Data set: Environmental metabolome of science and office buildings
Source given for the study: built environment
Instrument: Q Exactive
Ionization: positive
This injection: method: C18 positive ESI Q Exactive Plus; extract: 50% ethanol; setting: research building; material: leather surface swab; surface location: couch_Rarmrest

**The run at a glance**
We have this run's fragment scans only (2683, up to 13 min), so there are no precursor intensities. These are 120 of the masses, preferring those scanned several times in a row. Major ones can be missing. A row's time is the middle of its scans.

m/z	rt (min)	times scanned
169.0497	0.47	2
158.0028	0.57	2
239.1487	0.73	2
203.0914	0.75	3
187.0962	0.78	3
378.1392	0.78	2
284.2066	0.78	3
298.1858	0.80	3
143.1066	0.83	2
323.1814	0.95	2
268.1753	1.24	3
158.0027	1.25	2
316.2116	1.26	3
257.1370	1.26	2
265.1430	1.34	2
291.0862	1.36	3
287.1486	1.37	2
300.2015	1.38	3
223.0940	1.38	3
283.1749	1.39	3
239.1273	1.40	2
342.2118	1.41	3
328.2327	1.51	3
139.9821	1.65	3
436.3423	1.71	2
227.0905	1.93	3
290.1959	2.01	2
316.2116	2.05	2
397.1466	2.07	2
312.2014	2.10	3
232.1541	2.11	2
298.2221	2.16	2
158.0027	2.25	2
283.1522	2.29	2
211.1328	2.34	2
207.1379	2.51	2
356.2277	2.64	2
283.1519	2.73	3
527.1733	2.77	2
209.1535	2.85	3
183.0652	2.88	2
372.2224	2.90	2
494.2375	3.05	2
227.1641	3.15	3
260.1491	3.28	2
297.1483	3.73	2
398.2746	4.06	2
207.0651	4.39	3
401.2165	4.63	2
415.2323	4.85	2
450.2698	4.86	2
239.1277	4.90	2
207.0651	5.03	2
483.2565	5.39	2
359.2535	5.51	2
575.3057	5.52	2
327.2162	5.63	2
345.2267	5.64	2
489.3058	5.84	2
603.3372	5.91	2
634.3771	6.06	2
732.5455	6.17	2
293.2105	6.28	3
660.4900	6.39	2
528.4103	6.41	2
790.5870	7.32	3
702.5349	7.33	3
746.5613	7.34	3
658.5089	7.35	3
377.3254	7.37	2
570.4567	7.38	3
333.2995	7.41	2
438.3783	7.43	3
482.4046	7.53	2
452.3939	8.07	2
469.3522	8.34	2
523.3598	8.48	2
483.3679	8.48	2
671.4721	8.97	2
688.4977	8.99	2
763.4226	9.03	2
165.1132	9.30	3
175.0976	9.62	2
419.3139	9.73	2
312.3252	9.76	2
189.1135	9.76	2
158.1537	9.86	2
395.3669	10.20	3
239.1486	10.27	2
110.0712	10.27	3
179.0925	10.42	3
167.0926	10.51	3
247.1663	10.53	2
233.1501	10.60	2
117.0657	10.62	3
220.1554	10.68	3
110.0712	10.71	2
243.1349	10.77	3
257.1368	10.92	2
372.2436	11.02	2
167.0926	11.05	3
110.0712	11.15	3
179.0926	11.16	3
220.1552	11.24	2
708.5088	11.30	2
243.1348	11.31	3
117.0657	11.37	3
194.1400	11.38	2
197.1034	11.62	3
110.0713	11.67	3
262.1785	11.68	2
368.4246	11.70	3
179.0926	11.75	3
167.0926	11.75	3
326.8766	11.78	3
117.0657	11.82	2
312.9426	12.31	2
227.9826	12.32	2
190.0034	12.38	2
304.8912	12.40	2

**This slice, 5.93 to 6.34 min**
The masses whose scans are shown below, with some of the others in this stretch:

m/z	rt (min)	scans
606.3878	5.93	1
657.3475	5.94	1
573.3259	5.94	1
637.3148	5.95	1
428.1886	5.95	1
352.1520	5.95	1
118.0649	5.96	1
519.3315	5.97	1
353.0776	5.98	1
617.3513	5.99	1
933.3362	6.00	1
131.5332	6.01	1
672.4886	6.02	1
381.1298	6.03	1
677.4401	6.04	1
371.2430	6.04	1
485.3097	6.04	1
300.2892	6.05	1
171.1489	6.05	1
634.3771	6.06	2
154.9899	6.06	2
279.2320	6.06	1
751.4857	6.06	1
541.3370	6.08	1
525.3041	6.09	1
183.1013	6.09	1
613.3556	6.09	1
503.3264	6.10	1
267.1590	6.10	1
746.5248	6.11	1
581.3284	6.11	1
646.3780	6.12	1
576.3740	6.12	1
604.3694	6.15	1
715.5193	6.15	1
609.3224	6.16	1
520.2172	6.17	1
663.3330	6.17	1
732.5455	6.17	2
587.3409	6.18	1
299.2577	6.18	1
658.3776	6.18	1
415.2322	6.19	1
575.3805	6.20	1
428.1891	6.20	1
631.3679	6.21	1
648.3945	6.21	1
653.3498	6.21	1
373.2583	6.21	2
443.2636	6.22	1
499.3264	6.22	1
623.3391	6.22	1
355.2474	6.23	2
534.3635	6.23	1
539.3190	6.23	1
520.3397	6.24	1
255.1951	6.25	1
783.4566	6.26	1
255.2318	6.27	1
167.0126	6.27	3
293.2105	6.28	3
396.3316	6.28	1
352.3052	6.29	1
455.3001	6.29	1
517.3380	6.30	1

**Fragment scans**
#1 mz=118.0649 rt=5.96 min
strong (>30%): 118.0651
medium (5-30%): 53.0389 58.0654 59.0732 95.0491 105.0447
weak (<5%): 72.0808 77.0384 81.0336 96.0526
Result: Best ion formula, uncertain: C8H8N+.

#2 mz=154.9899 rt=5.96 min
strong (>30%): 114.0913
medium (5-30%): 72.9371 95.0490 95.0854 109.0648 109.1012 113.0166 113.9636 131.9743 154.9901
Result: Reads as iron adduct ion (FeC4H7N2O+). This scan alone may not settle the call. (p = 0.94)

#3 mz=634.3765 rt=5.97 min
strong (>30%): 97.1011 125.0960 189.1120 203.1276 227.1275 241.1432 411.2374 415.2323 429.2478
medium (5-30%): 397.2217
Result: Best ion formula, uncertain: C31H56NO12+.
Fragment ions:
- 97.1011 C7H13+
- 125.0960 C8H13O+
- 189.1120 C9H17O4+
- 203.1276 C10H19O4+
- 227.1275 C12H19O4+
- 241.1432 C13H21O4+
- 397.2217 C21H33O7+
- 411.2374 C22H35O7+
- 415.2323 C21H35O8+
- 429.2478 C22H37O8+

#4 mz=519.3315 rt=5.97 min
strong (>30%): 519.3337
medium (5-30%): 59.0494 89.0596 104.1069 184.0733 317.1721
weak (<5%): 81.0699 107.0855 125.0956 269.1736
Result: By mass alone: 107.0855 C8H11+, 104.1069 C5H14NO+, 89.0596 C4H9O2+, 81.0699 C6H9+, 59.0494 C3H7O+. No formula scored well. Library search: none.

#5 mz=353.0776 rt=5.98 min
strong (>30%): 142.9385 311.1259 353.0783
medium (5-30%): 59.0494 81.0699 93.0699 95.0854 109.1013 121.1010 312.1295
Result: Ion C18H18KO5+, likely [M+K]+ of C18H18O5; structure open. This scan alone may not settle the call. (p = 0.72).
Fragment ions:
- 59.0494 C3H7O+
- 81.0699 C6H9+
- 93.0699 C7H9+
- 95.0854 C7H11+
- 109.1013 C8H13+
- 121.1010 C9H13+
- 142.9385 C2KO5+
- 353.0783 precursor

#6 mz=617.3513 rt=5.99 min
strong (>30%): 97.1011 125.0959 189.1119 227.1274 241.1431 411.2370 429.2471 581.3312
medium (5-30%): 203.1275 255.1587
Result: Best ion formula, uncertain: C31H53O12+.
Fragment ions:
- 97.1011 C7H13+
- 125.0959 C8H13O+
- 189.1119 C9H17O4+
- 203.1275 C10H19O4+
- 227.1274 C12H19O4+
- 241.1431 C13H21O4+
- 255.1587 C14H23O4+
- 411.2370 C22H35O7+
- 429.2471 C22H37O8+ (C9H16O4 lost)
- 581.3312 C31H49O10+ (2 H2O lost)

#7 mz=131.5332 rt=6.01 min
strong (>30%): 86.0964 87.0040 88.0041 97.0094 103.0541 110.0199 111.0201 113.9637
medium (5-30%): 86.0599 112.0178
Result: No formula scored well. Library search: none.

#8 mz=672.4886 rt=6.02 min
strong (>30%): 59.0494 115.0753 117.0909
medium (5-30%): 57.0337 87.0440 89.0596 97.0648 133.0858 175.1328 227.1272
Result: Ion C33H70NO12+, likely [M+NH4]+ of C33H66O12; structure open. (p = 0.78).
Candidates, with the chance of each:
- 0.11 CC(O)COC(C)COC(C)COC(C)COC(C)COC(C)COC(C)COC(C)COC(C)COC(C)COCC1CO1 as [M+NH4]+ (in silico)
- 0.04 CC(O)COC(C)COC(C)COCCN(CCOCC(C)OCC(C)OCC(C)O)CCOC(C)COC(C)COC(C)CO as [M+H]+
- 0.85 none of these
Fragment ions:
- 57.0337 C3H5O+
- 59.0494 C3H7O+
- 87.0440 C4H7O2+
- 89.0596 C4H9O2+
- 97.0648 C6H9O+
- 115.0753 C6H11O2+
- 117.0909 C6H13O2+
- 133.0858 C6H13O3+
- 175.1328 C9H19O3+
- 227.1272 C12H19O4+

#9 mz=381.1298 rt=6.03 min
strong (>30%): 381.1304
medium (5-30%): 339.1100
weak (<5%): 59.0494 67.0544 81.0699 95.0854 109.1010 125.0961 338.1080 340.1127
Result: Composition C20H22NaO6+; not identified further. Another ion of the same compound would help confirm this.

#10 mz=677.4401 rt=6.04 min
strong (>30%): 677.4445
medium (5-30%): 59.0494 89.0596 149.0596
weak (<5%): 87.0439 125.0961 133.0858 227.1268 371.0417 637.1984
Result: By mass alone: 133.0858 C6H13O3+, 125.0961 C8H13O+, 89.0596 C4H9O2+, 87.0439 C4H7O2+, 59.0494 C3H7O+. No formula scored well. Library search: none.

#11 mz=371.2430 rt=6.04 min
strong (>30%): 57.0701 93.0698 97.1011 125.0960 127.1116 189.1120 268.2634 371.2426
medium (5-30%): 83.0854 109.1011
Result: Best ion formula, uncertain: C20H35O6+. (p = 0.88).
Fragment ions:
- 57.0701 C4H9+
- 83.0854 C6H11+
- 93.0698 C7H9+
- 97.1011 C7H13+
- 109.1011 C8H13+
- 125.0960 C8H13O+
- 127.1116 C8H15O+
- 189.1120 C9H17O4+ (C11H18O2 lost)
- 371.2426 precursor

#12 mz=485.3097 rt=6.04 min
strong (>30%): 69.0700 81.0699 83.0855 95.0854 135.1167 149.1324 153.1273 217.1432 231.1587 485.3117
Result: Best ion formula, uncertain: C26H45O8+. (p = 0.62).
Fragment ions:
- 69.0700 C5H9+
- 81.0699 C6H9+
- 83.0855 C6H11+
- 95.0854 C7H11+
- 135.1167 C10H15+
- 149.1324 C11H17+
- 153.1273 C10H17O+
- 217.1432 C11H21O4+
- 231.1587 C12H23O4+
- 485.3117 precursor

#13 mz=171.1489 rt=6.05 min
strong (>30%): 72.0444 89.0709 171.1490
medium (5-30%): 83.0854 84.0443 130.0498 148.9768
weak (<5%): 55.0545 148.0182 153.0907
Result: Ion C9H19N2O+, likely [M+H]+ of C9H18N2O; structure open. (p = 0.92).
Candidates for C9H18N2O [M+H]+, with the chance of each:
- 0.14 3-Cyclohexyl-1,1-dimethylurea, CN(C)C(=O)NC1CCCCC1
- 0.86 none of these
Fragment ions:
- 55.0545 C4H7+ (C5H12N2O lost)
- 72.0444 C3H6NO+ (C6H13N lost)
- 83.0854 C6H11+ (C3H8N2O lost)
- 84.0443 C4H6NO+ (C5H13N lost)
- 89.0709 C3H9N2O+ (C6H10 lost)
- 171.1490 precursor

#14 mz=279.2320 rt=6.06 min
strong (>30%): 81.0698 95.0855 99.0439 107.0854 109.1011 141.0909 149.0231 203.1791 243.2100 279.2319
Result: Composition C18H31O2+; not identified further. (p = 1.00). Class: Fatty Acyls.
Fragment ions:
- 81.0698 C6H9+ (C12H22O2 lost)
- 95.0855 C7H11+ (C11H20O2 lost)
- 99.0439 C5H7O2+ (C13H24 lost)
- 107.0854 C8H11+ (C10H20O2 lost)
- 109.1011 C8H13+ (C10H18O2 lost)
- 141.0909 C8H13O2+ (C10H18 lost)
- 203.1791 C15H23+ (C3H8O2 lost)
- 243.2100 C18H27+ (2 H2O lost)
- 279.2319 precursor

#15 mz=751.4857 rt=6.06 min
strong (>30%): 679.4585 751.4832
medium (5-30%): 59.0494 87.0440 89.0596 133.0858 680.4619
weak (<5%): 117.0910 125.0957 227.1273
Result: By mass alone: 133.0858 C6H13O3+, 125.0957 C8H13O+, 117.0910 C6H13O2+, 89.0596 C4H9O2+, 87.0440 C4H7O2+, 59.0494 C3H7O+. No formula scored well. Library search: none.

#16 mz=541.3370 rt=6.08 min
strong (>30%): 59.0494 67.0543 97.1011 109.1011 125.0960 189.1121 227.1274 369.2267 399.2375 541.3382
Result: Best ion formula, uncertain: C29H49O9+. This scan alone may not settle the call. (p = 0.76).
Fragment ions:
- 59.0494 C3H7O+
- 67.0543 C5H7+
- 97.1011 C7H13+
- 109.1011 C8H13+
- 125.0960 C8H13O+
- 189.1121 C9H17O4+
- 227.1274 C12H19O4+
- 369.2267 C20H33O6+ (C9H16O3 lost)
- 399.2375 C21H35O7+ (C8H14O2 lost)
- 541.3382 precursor

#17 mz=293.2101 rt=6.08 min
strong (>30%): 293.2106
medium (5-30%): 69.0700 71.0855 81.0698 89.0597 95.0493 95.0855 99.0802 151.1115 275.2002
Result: Composition C18H29O3+; not identified further. (p = 1.00).
Fragment ions:
- 69.0700 C5H9+
- 71.0855 C5H11+
- 81.0698 C6H9+
- 95.0493 C6H7O+ (C12H22O2 lost)
- 95.0855 C7H11+ (C11H18O3 lost)
- 99.0802 C6H11O+ (C12H18O2 lost)
- 151.1115 C10H15O+ (C8H14O2 lost)
- 275.2002 C18H27O2+ (H2O lost)
- 293.2106 precursor

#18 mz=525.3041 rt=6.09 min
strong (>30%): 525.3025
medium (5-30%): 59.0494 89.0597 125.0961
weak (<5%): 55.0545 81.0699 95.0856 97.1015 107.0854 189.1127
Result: By mass alone: 125.0961 C8H13O+, 107.0854 C8H11+, 97.1015 C7H13+, 95.0856 C7H11+, 89.0597 C4H9O2+, 81.0699 C6H9+, 59.0494 C3H7O+, 55.0545 C4H7+. Ranked ion formulas (unconfirmed): C28H45O9+, score 0.43. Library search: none.

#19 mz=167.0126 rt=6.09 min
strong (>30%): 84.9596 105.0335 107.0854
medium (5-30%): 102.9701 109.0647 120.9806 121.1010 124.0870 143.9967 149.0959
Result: Reads as calcium adduct ion (CaC5H7N2O2+). This scan alone may not settle the call. (p = 0.87)

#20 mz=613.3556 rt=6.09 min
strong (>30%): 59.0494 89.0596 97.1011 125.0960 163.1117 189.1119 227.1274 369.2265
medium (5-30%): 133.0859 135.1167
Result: Ion C32H53O11+, likely [M+H]+ of C32H52O11; structure open. (p = 0.90).
Fragment ions:
- 59.0494 C3H7O+
- 89.0596 C4H9O2+
- 97.1011 C7H13+
- 125.0960 C8H13O+
- 133.0859 C6H13O3+
- 135.1167 C10H15+
- 163.1117 C11H15O+
- 189.1119 C9H17O4+
- 227.1274 C12H19O4+
- 369.2265 C20H33O6+

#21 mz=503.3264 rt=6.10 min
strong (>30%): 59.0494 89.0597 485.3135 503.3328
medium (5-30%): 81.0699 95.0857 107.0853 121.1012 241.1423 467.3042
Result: Losses from the precursor: 2 H2O to 467.3042. By mass alone: 121.1012 C9H13+, 107.0853 C8H11+, 95.0857 C7H11+, 89.0597 C4H9O2+, 81.0699 C6H9+, 59.0494 C3H7O+. No formula scored well. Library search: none.

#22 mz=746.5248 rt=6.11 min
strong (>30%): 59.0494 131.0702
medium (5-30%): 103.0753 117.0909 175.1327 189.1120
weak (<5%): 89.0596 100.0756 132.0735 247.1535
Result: Ion C36H76NO14+, likely [M+NH4]+ of C36H72O14; structure open. (p = 0.94). Class: Organooxygen compounds.
Candidates for C36H72O14 [M+NH4]+, with the chance of each:
- 0.16 CC(O)COC(C)COC(C)COC(C)COC(C)COC(C)COC(C)COC(C)COC(C)COC(C)COC(C)COCCC(=O)O
- 0.84 none of these
Fragment ions:
- 59.0494 C3H7O+
- 103.0753 C5H11O2+
- 117.0909 C6H13O2+
- 131.0702 C6H11O3+
- 175.1327 C9H19O3+
- 189.1120 C9H17O4+

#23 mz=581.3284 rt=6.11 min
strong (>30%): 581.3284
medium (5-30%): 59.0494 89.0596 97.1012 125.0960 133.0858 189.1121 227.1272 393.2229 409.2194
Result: Best ion formula, uncertain: C29H50NaO10+.
Fragment ions:
- 59.0494 C3H7O+
- 89.0596 C4H9O2+
- 97.1012 C7H13+
- 125.0960 C8H13O+
- 133.0858 C6H13O3+
- 189.1121 C9H17O4+
- 227.1272 C12H19O4+
- 393.2229 C20H34NaO6+ (C9H16O4 lost)
- 409.2194 C20H34NaO7+ (C9H16O3 lost)
- 581.3284 precursor

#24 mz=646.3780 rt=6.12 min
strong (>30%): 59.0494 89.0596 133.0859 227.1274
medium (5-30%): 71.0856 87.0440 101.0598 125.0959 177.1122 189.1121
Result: Best ion formula, uncertain: C32H56NO12+. Another ion of the same compound would help confirm this. (p = 0.61).
Fragment ions:
- 59.0494 C3H7O+
- 71.0856 C5H11+
- 87.0440 C4H7O2+
- 89.0596 C4H9O2+
- 101.0598 C5H9O2+
- 125.0959 C8H13O+
- 133.0859 C6H13O3+
- 177.1122 C8H17O4+
- 189.1121 C9H17O4+
- 227.1274 C12H19O4+

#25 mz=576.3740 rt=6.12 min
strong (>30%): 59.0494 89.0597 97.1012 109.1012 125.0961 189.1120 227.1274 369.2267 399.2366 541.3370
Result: Best ion formula, uncertain: C29H54NO10+.
Fragment ions:
- 59.0494 C3H7O+
- 89.0597 C4H9O2+
- 97.1012 C7H13+
- 109.1012 C8H13+
- 125.0961 C8H13O+
- 189.1120 C9H17O4+
- 227.1274 C12H19O4+
- 369.2267 C20H33O6+
- 399.2366 C21H35O7+ (C8H19NO3 lost)
- 541.3370 C29H49O9+ (H2O + NH3 lost)

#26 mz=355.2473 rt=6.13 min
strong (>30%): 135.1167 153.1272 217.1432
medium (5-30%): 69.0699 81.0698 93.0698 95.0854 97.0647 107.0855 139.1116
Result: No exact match. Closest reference: Bonactin, CCC(O)CC1CCC(C(C)C(=O)OC(C)CC2CCC(C(C)C(=O)O)O2)O1 ([M+H]+ 401.2534), shifted by -46.0055 (-CH2O2). 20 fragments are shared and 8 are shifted. Ion C20H35O5+, neutral C20H34O5. Treat the relationship as a lead only.
Fragment ions:
- 69.0699 C5H9+
- 81.0698 C6H9+
- 93.0698 C7H9+
- 95.0854 C7H11+
- 97.0647 C6H9O+
- 107.0855 C8H11+
- 135.1167 C10H15+
- 139.1116 C9H15O+
- 153.1272 C10H17O+
- 217.1432 C11H21O4+ (C9H14O lost)

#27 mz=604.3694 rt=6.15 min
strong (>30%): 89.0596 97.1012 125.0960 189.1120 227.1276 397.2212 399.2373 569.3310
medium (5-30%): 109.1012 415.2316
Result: Best ion formula, uncertain: C30H54NO11+.
Fragment ions:
- 89.0596 C4H9O2+
- 97.1012 C7H13+
- 109.1012 C8H13+
- 125.0960 C8H13O+
- 189.1120 C9H17O4+
- 227.1276 C12H19O4+
- 397.2212 C21H33O7+
- 399.2373 C21H35O7+
- 415.2316 C21H35O8+ (C9H19NO3 lost)
- 569.3310 C30H49O10+ (H2O + NH3 lost)

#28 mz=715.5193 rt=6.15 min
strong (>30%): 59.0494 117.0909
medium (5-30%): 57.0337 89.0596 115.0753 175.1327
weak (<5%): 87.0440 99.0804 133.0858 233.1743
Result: Likely PPG (12), CC(O)COC(C)COC(C)COC(C)COC(C)COC(C)COC(C)COC(C)COC(C)COC(C)COC(C)COC(C)CO or a close isomer (C36H74O13, [M+H]+). (p = 0.88). Class: Organooxygen compounds.
Candidates for C36H74O13 [M+H]+, with the chance of each:
- 0.43 PPG (12), CC(O)COC(C)COC(C)COC(C)COC(C)COC(C)COC(C)COC(C)COC(C)COC(C)COC(C)COC(C)CO
- 0.57 none of these
Fragment ions:
- 57.0337 C3H5O+
- 59.0494 C3H7O+
- 89.0596 C4H9O2+
- 115.0753 C6H11O2+
- 117.0909 C6H13O2+
- 175.1327 C9H19O3+

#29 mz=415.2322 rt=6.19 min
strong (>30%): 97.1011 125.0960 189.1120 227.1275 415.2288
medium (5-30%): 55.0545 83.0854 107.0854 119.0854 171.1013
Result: Ranked ion formulas (unconfirmed): C21H35O8+, score 0.87. Assuming C21H35O8+: fragments: 227.1275 C12H19O4+, 189.1120 C9H17O4+, 171.1013 C9H15O3+, 125.0960 C8H13O+, 119.0854 C9H11+, 107.0854 C8H11+, 97.1011 C7H13+, 83.0854 C6H11+, 55.0545 C4H7+. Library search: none.

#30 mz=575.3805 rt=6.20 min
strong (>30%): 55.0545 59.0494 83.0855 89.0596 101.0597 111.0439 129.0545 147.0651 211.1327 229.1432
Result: By mass alone: 147.0651 C6H11O4+, 129.0545 C6H9O3+, 111.0439 C6H7O2+, 101.0597 C5H9O2+, 89.0596 C4H9O2+, 83.0855 C6H11+, 59.0494 C3H7O+, 55.0545 C4H7+. Ranked ion formulas (unconfirmed): C30H55O10+, score 0.08. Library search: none.

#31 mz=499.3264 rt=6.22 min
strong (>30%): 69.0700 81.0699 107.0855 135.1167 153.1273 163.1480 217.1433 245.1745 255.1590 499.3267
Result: Best ion formula, uncertain: C27H47O8+. (p = 0.90).
Fragment ions:
- 69.0700 C5H9+
- 81.0699 C6H9+
- 107.0855 C8H11+
- 135.1167 C10H15+
- 153.1273 C10H17O+
- 163.1480 C12H19+
- 217.1433 C11H21O4+
- 245.1745 C13H25O4+
- 255.1590 C14H23O4+
- 499.3267 precursor

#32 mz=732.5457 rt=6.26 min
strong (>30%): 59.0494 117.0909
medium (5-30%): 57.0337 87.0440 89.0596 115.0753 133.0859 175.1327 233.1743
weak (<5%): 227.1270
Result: Comes out with scan 28, and the two masses fit one molecule, C36H74O13, as [M+H]+ there and [M+NH4]+ here. PPG (12), CC(O)COC(C)COC(C)COC(C)COC(C)COC(C)COC(C)COC(C)COC(C)COC(C)COC(C)COC(C)CO; C36H74O13, [M+NH4]+. No standard was run. (p = 0.90). Class: Organooxygen compounds.
Candidates for C36H74O13 [M+NH4]+, with the chance of each:
- 0.90 PPG (12), CC(O)COC(C)COC(C)COC(C)COC(C)COC(C)COC(C)COC(C)COC(C)COC(C)COC(C)COC(C)CO
- 0.10 none of these
Fragment ions:
- 57.0337 C3H5O+
- 59.0494 C3H7O+
- 87.0440 C4H7O2+
- 89.0596 C4H9O2+ (piece *COC(C)CO)
- 115.0753 C6H11O2+
- 117.0909 C6H13O2+
- 133.0859 C6H13O3+
- 175.1327 C9H19O3+
- 227.1270 C12H19O4+
- 233.1743 C12H25O4+

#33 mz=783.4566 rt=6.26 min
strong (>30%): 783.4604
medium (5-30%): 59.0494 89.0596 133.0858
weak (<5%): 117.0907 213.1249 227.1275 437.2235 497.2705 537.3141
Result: By mass alone: 133.0858 C6H13O3+, 117.0907 C6H13O2+, 89.0596 C4H9O2+, 59.0494 C3H7O+. No formula scored well. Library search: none.

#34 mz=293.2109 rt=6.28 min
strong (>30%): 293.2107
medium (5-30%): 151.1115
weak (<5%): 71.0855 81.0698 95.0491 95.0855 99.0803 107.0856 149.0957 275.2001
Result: Composition C18H29O3+; not identified further. (p = 1.00).
Fragment ions:
- 71.0855 C5H11+
- 81.0698 C6H9+
- 95.0491 C6H7O+ (C12H22O2 lost)
- 95.0855 C7H11+ (C11H18O3 lost)
- 99.0803 C6H11O+ (C12H18O2 lost)
- 107.0856 C8H11+ (C10H18O3 lost)
- 149.0957 C10H13O+ (C8H16O2 lost)
- 151.1115 C10H15O+ (C8H14O2 lost)
- 275.2001 C18H27O2+ (H2O lost)
- 293.2107 precursor

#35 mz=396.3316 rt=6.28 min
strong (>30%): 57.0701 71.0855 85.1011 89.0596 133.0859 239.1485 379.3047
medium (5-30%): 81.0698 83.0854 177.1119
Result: Ion C20H46NO6+, likely [M+NH4]+ of C20H42O6; structure open. (p = 0.95). Class: Organooxygen compounds.
Candidates for C20H42O6 [M+NH4]+, with the chance of each:
- 0.52 2-[2-[2-[2-(2-decoxyethoxy)ethoxy]ethoxy]ethoxy]ethanol, CCCCCCCCCCOCCOCCOCCOCCOCCO
- 0.06 CCCCC(C)CCCCOCCOCCOCCOCCOCCO
- 0.05 CCCCCCC(C)CCOCCOCCOCCOCCOCCO
- 0.04 CC(C)CCCCCCCOCCOCCOCCOCCOCCO
- 0.04 CCCCCC(C)CCCOCCOCCOCCOCCOCCO
- 0.29 none of these
Fragment ions:
- 57.0701 C4H9+
- 71.0855 C5H11+
- 81.0698 C6H9+
- 83.0854 C6H11+
- 85.1011 C6H13+
- 89.0596 C4H9O2+
- 133.0859 C6H13O3+
- 177.1119 C8H17O4+
- 239.1485 C10H23O6+ (C10H23N lost)
- 379.3047 C20H43O6+ (NH3 lost)

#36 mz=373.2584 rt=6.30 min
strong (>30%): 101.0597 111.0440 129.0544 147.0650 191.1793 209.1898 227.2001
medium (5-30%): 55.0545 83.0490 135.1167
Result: Level 3: related to the [M+H]+ ion of 3-hydroxytetradecanoyl glutamic acid, CCCCCCCCCCCC(O)CC(=O)NC(CCC(=O)O)C(=O)O, with +CH -N (-0.9952 Da). 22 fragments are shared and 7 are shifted. Likely C20H36O6, observed as [M+H]+. The formula is firmer than the structure.
Fragment ions:
- 55.0545 C4H7+
- 83.0490 C5H7O+
- 101.0597 C5H9O2+
- 129.0544 C6H9O3+
- 135.1167 C10H15+
- 147.0650 C6H11O4+
- 191.1793 C14H23+ (C6H14O6 lost)
- 209.1898 C14H25O+ (C6H12O5 lost)

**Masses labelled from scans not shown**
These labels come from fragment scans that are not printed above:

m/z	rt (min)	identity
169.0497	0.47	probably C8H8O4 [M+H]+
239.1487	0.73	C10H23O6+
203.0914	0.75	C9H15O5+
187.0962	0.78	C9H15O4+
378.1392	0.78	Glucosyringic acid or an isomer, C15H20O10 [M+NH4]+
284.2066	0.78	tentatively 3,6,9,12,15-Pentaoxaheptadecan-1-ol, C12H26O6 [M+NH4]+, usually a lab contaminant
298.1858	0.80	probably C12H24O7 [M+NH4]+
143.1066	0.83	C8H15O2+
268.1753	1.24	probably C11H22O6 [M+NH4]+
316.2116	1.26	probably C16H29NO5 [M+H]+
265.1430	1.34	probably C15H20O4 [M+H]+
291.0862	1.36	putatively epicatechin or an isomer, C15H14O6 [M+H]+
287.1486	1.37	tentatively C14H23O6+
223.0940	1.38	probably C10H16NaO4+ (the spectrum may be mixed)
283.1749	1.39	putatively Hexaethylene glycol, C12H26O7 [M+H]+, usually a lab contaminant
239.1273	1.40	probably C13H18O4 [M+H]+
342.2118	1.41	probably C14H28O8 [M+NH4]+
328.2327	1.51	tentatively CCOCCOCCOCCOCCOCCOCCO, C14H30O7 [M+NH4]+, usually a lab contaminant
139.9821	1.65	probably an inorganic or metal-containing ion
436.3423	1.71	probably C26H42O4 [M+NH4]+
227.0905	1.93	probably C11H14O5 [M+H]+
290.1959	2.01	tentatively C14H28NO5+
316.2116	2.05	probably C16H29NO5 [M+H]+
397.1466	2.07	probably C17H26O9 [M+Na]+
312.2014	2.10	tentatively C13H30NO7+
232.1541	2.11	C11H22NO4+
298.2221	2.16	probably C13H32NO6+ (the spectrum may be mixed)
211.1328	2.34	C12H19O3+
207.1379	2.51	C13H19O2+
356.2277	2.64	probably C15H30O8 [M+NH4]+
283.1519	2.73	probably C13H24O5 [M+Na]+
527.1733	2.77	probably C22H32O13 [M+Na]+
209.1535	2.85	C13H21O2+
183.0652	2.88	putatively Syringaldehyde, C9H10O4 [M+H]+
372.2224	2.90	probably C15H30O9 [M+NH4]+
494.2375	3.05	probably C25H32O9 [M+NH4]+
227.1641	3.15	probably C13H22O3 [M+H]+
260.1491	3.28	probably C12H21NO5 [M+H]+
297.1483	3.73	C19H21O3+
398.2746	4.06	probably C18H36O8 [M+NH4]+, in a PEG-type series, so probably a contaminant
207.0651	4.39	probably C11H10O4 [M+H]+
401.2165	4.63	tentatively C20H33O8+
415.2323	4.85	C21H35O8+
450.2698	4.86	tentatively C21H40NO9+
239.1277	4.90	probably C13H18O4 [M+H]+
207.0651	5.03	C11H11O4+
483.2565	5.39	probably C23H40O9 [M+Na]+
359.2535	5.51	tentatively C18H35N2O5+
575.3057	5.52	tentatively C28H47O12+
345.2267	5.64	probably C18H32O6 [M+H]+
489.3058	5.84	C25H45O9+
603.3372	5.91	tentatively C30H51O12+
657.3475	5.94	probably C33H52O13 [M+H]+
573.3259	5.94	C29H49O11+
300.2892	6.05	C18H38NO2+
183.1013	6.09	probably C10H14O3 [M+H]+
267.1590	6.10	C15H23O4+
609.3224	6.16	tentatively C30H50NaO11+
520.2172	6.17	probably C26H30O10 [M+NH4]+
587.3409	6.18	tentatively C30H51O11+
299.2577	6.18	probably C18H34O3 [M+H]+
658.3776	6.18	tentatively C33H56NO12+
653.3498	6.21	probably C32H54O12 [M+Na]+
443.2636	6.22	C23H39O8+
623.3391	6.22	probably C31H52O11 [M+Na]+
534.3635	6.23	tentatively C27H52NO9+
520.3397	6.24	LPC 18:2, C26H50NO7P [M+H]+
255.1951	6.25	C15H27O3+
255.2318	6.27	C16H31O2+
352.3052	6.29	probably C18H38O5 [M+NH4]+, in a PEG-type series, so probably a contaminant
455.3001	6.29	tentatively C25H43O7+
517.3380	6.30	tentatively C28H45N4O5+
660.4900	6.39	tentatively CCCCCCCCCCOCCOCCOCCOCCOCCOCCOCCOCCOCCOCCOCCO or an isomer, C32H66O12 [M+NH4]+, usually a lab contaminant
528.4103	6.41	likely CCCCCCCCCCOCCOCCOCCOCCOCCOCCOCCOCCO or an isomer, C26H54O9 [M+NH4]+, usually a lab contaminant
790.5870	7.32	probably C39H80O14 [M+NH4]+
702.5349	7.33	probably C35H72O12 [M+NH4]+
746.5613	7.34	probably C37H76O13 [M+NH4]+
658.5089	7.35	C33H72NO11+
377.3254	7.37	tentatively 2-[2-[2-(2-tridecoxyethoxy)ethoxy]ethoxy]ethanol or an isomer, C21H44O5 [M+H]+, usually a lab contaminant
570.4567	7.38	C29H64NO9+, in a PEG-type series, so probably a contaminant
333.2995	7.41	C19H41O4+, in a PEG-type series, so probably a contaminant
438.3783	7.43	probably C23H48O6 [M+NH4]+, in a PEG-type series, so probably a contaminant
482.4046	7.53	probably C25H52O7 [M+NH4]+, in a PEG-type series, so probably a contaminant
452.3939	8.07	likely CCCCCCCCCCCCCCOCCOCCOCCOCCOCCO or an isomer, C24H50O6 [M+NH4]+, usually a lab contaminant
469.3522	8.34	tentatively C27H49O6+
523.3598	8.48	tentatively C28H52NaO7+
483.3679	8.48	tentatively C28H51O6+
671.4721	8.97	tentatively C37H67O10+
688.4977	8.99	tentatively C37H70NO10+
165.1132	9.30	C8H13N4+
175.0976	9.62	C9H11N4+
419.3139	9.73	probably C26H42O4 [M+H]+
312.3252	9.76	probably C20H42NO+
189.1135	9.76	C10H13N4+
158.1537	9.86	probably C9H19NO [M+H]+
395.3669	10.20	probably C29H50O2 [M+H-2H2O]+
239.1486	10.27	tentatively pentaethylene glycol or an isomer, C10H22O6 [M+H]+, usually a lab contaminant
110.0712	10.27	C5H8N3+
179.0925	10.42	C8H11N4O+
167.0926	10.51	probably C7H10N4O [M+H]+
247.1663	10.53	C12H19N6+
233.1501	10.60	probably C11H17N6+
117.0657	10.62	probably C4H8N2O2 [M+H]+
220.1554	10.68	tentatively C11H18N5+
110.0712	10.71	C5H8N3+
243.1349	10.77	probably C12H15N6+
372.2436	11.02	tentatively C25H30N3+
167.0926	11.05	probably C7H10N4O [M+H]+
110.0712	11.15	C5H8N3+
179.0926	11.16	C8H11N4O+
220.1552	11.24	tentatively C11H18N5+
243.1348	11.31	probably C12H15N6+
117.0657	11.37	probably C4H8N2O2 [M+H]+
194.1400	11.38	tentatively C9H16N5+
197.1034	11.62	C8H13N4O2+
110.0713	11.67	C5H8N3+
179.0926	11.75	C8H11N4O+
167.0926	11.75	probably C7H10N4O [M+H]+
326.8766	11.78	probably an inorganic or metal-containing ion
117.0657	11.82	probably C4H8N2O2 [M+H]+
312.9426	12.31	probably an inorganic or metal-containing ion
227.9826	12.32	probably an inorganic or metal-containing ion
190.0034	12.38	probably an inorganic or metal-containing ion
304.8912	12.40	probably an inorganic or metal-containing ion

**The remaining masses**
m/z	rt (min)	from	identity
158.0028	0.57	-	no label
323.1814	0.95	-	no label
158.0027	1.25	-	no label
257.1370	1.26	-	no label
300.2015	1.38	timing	probably [M+NH4]+ of the molecule that gives 283.1749 (putatively Hexaethylene glycol), usually a lab contaminant
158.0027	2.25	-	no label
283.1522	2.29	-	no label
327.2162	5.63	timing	probably [M+H-H2O]+ of the molecule that gives 345.2267 (C18H32O6)
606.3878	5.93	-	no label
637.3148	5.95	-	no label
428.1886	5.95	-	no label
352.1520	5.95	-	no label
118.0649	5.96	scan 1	tentatively C8H8N+
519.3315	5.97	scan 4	no label
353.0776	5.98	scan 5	probably C18H18O5 [M+K]+
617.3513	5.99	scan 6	tentatively C31H53O12+
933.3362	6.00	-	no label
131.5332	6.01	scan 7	no label
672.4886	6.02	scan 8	probably C33H66O12 [M+NH4]+
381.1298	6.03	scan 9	probably C20H22NaO6+
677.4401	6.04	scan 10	no label
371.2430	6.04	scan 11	tentatively C20H35O6+
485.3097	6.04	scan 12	tentatively C26H45O8+
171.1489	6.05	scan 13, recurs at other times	probably C9H18N2O [M+H]+ (perhaps background, or a peak's tail)
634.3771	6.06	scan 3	tentatively C31H56NO12+
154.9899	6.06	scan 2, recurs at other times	probably an iron adduct ion (perhaps background, or a peak's tail)
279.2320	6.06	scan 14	C18H31O2+
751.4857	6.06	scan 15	no label
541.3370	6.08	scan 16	tentatively C29H49O9+
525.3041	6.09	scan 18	no label
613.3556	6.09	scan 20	probably C32H52O11 [M+H]+
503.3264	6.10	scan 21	no label
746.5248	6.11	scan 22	probably C36H72O14 [M+NH4]+
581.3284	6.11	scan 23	tentatively C29H50NaO10+
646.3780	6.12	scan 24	tentatively C32H56NO12+
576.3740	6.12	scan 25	tentatively C29H54NO10+
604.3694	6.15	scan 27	tentatively C30H54NO11+
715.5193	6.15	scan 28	likely PPG (12) or an isomer, C36H74O13 [M+H]+, usually a lab contaminant
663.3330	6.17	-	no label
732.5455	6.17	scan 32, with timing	probably [M+NH4]+ of the molecule that gives 715.5193 (likely PPG (12) or an isomer), usually a lab contaminant
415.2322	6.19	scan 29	no label
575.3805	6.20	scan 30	no label
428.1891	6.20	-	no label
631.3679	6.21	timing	probably [M+H]+ of the molecule that gives 653.3498 (C32H54O12)
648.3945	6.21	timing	probably [M+NH4]+ of the molecule that gives 653.3498 (C32H54O12)
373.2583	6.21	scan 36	probably C20H36O6 [M+H]+
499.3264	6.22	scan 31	tentatively C27H47O8+
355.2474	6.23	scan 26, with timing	probably [M+H-H2O]+ of the molecule that gives 373.2583 (C20H36O6)
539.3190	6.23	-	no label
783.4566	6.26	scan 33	no label
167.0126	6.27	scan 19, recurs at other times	probably a calcium adduct ion (perhaps background, or a peak's tail)
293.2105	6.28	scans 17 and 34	C18H29O3+
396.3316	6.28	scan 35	probably C20H42O6 [M+NH4]+, in a PEG-type series, so probably a contaminant
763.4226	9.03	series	likely a PEG-type polymer or detergent, one of a series with steps of C2H4O
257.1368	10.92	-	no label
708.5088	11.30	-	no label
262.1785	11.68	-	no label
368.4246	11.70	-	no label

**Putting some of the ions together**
- At 1.39 min, 2 masses probably come from one molecule, putatively Hexaethylene glycol (C12H26O7), usually a lab contaminant: 283.1749 [M+H]+ and 300.2015 [M+NH4]+.
- At 5.64 min, 2 masses probably come from one molecule, C18H32O6: 345.2267 [M+H]+ and 327.2162 [M+H-H2O]+.
- At 6.15 min, 2 masses probably come from one molecule, likely PPG (12) or an isomer (C36H74O13), usually a lab contaminant: 715.5193 [M+H]+ and 732.5455 [M+NH4]+.
- At 6.21 min, 3 masses probably come from one molecule, C32H54O12: 653.3498 [M+Na]+, 631.3679 [M+H]+ and 648.3945 [M+NH4]+.
- At 6.21 min, 2 masses probably come from one molecule, C20H36O6: 373.2583 [M+H]+ and 355.2474 [M+H-H2O]+.